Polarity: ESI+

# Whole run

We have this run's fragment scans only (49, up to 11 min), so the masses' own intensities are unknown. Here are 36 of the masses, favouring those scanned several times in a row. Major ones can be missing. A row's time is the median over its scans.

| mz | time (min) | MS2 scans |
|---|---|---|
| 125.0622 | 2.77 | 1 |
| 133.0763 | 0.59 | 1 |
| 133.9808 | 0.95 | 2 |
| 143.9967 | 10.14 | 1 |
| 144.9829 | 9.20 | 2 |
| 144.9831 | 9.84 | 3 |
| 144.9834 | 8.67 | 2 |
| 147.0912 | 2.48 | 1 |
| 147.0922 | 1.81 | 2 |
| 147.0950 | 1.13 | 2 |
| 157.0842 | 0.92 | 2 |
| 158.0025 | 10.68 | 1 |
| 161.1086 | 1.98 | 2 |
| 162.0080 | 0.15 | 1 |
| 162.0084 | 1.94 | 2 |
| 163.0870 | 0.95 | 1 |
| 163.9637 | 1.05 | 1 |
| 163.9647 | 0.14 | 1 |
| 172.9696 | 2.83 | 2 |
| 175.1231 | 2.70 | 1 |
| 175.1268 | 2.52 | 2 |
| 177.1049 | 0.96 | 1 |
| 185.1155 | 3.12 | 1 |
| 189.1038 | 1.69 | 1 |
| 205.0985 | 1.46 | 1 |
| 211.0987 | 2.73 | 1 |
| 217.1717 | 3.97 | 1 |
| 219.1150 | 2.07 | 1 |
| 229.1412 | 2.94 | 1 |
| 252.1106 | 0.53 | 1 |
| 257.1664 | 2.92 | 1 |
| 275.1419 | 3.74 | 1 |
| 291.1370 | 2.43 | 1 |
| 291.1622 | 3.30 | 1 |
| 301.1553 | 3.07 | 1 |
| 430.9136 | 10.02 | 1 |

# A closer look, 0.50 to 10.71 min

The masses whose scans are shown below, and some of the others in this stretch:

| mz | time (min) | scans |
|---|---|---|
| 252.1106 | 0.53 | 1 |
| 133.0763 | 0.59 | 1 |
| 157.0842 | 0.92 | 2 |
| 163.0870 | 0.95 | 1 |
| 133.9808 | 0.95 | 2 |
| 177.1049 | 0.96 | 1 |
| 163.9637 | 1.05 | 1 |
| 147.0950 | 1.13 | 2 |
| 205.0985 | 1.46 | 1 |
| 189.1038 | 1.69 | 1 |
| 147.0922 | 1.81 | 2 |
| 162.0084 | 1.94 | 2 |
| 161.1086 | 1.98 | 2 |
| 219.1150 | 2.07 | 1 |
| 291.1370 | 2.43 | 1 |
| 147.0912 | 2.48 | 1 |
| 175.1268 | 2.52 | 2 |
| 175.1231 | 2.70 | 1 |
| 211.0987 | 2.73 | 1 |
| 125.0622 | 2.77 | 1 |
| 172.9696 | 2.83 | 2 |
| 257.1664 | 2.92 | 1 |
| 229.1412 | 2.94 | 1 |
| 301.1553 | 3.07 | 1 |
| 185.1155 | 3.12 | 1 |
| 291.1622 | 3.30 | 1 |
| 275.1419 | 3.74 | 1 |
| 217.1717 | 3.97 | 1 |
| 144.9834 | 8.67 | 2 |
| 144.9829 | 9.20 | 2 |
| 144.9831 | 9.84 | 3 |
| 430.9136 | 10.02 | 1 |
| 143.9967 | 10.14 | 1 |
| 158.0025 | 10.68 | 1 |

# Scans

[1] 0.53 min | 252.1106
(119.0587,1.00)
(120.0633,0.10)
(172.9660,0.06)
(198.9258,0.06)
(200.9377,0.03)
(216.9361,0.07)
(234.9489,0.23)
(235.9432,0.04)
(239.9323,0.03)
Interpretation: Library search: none. No formula scored well.

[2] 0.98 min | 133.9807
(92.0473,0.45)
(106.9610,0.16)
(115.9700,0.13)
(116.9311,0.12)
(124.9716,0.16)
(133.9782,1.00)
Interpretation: Likely inorganic or metal-containing ion.

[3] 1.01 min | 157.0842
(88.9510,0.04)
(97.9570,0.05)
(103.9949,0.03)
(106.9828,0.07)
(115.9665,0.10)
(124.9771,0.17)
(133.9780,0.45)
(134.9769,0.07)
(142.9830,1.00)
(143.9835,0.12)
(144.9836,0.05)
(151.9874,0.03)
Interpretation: Likely inorganic or metal-containing ion.

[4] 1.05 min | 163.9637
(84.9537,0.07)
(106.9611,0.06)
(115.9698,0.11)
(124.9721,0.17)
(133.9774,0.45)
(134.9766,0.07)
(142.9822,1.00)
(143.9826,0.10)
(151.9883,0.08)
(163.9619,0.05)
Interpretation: Likely inorganic or metal-containing ion. A better scan would help confirm this.

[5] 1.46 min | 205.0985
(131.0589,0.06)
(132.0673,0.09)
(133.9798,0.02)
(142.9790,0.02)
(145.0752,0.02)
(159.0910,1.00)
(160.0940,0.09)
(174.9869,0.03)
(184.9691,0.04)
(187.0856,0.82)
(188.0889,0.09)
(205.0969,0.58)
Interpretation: Tentatively 4-(1H-benzimidazol-2-yl)butanoic acid, O=C(O)CCCc1nc2ccccc2[nH]1 or a related isomer (C11H12N2O2, [M+H]+).
Candidates for C11H12N2O2 [M+H]+, with the chance of each: 4-(1H-benzimidazol-2-yl)butanoic acid, O=C(O)CCCc1nc2ccccc2[nH]1, p=0.37 | 4-(1H-pyrrolo[3,2-c]pyridin-4-yl)butanoic acid, O=C(O)CCCc1nccc2[nH]ccc12, p=0.09 | none of these, p=0.54

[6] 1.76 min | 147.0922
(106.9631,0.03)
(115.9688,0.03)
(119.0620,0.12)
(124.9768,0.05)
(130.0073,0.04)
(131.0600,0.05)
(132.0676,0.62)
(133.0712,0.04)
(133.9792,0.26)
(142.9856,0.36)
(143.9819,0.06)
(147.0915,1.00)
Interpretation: Tentatively 2-Ethylbenzimidazole, CCc1nc2ccccc2[nH]1 or a related isomer (C9H10N2, [M+H]+).
Candidates for C9H10N2 [M+H]+, with the chance of each: 2-Ethylbenzimidazole, CCc1nc2ccccc2[nH]1, p=0.42 | none of these, p=0.58

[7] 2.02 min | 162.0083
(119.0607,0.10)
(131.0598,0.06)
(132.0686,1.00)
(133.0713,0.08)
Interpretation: Likely inorganic or metal-containing ion. A better scan would help confirm this.

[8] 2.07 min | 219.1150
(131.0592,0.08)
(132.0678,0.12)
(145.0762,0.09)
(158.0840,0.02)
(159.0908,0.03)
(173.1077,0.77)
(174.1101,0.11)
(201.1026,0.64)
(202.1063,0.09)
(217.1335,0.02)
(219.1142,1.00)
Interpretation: Tentatively 5-(1H-benzimidazol-2-yl)pentanoic acid, O=C(O)CCCCc1nc2ccccc2[nH]1 (C12H14N2O2, [M+H]+). Class: Benzimidazoles.
Candidates for C12H14N2O2 [M+H]+, with the chance of each: 5-(1H-benzimidazol-2-yl)pentanoic acid, O=C(O)CCCCc1nc2ccccc2[nH]1, p=0.54 | 5-pyrazolo[1,5-a]pyridin-2-ylpentanoic acid, O=C(O)CCCCc1cc2ccccn2n1, p=0.03 | none of these, p=0.43

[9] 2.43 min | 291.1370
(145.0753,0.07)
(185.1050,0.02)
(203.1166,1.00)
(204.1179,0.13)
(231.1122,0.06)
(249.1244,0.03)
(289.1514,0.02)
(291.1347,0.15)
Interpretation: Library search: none. Candidate ion formulas, none certain: C15H19N2O4+, score 0.25.

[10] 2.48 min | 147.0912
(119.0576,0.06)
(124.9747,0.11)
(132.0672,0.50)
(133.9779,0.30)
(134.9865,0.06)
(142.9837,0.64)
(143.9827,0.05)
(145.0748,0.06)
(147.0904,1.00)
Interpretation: Composition C9H11N2+; not identified further.

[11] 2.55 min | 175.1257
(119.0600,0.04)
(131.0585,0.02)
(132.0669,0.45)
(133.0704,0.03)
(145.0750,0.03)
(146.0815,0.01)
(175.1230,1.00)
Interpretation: [M+H]+ of C11H14N2, probably 2-Butyl-1H-benzimidazole, CCCCc1nc2ccccc2[nH]1. Class: Benzimidazoles.
Candidates for C11H14N2 [M+H]+, with the chance of each: 2-Butyl-1H-benzimidazole, CCCCc1nc2ccccc2[nH]1, p=0.81 | none of these, p=0.19

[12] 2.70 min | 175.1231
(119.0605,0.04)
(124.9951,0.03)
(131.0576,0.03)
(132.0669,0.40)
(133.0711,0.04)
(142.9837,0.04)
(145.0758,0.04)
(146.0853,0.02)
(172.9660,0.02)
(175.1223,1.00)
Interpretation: [M+H]+ of C11H14N2, probably 2-Butyl-1H-benzimidazole, CCCCc1nc2ccccc2[nH]1. Class: Benzimidazoles.
Candidates for C11H14N2 [M+H]+, with the chance of each: 2-Butyl-1H-benzimidazole, CCCCc1nc2ccccc2[nH]1, p=0.81 | none of these, p=0.19

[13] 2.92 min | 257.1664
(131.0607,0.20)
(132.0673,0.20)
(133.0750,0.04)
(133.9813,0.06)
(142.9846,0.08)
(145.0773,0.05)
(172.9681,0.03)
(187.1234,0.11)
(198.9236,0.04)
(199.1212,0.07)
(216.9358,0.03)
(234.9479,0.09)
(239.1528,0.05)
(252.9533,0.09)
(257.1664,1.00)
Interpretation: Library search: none. Candidate ion formulas, none certain: C16H21N2O+, score 0.91. If right, neutral C16H20N2O, [M+H]+. Mass differences fit H2O to 239.1528.

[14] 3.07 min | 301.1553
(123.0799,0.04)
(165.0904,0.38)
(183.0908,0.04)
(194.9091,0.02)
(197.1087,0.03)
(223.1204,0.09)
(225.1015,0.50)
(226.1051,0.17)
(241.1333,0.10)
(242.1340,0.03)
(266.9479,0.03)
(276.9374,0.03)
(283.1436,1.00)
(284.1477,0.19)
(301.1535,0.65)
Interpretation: Ion C17H21N2O3+, likely [M+H]+ of C17H20N2O3; structure open.

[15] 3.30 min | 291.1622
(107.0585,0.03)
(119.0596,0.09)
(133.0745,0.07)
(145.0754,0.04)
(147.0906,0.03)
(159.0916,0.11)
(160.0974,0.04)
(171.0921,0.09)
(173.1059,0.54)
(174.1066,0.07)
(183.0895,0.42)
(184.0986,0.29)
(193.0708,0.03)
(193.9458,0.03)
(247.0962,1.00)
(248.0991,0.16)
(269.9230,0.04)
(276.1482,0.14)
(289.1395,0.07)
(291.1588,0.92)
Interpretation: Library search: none. Candidate ion formulas, none certain: C18H19N4+, score 0.48.

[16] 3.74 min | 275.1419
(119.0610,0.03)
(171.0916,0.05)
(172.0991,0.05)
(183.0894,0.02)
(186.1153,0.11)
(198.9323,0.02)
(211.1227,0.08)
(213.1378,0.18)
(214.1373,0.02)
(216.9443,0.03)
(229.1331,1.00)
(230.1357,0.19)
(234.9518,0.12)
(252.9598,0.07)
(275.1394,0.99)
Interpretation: Ion formula probably C15H19N2O3+.

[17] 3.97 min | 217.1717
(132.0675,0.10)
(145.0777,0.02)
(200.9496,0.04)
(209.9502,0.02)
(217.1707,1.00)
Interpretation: Ion C14H21N2+, likely [M+H]+ of C14H20N2; structure open.
Candidates for C14H20N2 [M+H]+, with the chance of each: 2-heptyl-1H-benzimidazole, CCCCCCCc1nc2ccccc2[nH]1, p=0.08 | Cipralisant, CC(C)(C)CCC#CC1CC1c1cnc[nH]1, p=0.04 | 3-hexyl-4-methyl-1H-pyrrolo[2,3-b]pyridine, CCCCCCc1c[nH]c2nccc(C)c12, p=0.03 | none of these, p=0.85

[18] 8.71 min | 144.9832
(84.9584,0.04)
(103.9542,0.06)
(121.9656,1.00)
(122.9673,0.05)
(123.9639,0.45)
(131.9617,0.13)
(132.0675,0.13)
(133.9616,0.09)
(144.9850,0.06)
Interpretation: Likely inorganic or metal-containing ion.

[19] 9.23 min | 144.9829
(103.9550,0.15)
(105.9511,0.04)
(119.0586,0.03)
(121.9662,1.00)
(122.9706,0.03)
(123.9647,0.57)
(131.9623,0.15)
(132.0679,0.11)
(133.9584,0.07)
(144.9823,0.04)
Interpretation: Likely inorganic or metal-containing ion.

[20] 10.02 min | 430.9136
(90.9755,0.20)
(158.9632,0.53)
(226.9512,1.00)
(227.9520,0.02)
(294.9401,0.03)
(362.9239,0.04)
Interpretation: Likely salt cluster ion.

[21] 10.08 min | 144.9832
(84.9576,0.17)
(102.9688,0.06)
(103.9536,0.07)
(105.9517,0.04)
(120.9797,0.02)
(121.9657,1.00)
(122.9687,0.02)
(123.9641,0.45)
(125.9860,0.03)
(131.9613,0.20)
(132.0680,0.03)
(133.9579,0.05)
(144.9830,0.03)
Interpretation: Likely inorganic or metal-containing ion.

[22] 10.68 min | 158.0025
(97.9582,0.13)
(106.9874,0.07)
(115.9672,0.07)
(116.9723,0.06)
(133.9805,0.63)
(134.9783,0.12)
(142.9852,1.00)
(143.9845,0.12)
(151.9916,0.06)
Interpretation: Likely inorganic or metal-containing ion.

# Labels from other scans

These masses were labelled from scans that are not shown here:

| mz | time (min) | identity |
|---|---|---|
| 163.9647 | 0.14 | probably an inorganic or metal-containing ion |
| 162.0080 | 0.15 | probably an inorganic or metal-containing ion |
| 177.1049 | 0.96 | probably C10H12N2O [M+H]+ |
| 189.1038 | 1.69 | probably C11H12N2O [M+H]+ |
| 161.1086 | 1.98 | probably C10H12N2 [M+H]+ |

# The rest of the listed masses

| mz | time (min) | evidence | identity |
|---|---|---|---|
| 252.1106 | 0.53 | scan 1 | not assigned |
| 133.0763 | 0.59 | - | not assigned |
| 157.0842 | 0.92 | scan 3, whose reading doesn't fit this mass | not assigned |
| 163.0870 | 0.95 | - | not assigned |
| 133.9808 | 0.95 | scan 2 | probably an inorganic or metal-containing ion |
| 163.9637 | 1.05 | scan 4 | probably an inorganic or metal-containing ion |
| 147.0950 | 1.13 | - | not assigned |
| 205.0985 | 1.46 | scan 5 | tentatively 4-(1H-benzimidazol-2-yl)butanoic acid or an isomer, C11H12N2O2 [M+H]+ |
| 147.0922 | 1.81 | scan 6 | tentatively 2-Ethylbenzimidazole or an isomer, C9H10N2 [M+H]+ |
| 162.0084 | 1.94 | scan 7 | probably an inorganic or metal-containing ion |
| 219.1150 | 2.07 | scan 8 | tentatively 5-(1H-benzimidazol-2-yl)pentanoic acid, C12H14N2O2 [M+H]+ |
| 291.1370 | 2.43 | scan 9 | not assigned |
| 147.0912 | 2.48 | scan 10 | probably C9H11N2+ |
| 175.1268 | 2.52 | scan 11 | likely 2-Butyl-1H-benzimidazole, C11H14N2 [M+H]+ |
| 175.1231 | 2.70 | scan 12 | likely 2-Butyl-1H-benzimidazole, C11H14N2 [M+H]+ |
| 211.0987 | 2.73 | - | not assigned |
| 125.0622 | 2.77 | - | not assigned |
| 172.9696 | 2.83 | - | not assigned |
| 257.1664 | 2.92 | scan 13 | not assigned |
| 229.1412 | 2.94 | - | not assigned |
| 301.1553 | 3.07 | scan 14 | probably C17H20N2O3 [M+H]+ |
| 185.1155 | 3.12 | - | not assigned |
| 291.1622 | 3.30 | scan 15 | not assigned |
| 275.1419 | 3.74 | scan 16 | tentatively C15H19N2O3+ |
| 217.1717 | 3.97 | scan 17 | probably C14H20N2 [M+H]+ |
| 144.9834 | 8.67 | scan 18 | probably an inorganic or metal-containing ion |
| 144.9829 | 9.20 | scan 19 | probably an inorganic or metal-containing ion |
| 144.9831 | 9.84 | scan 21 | probably an inorganic or metal-containing ion |
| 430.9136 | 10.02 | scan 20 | probably a salt cluster ion |
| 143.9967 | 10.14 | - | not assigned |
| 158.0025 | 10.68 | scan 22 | probably an inorganic or metal-containing ion |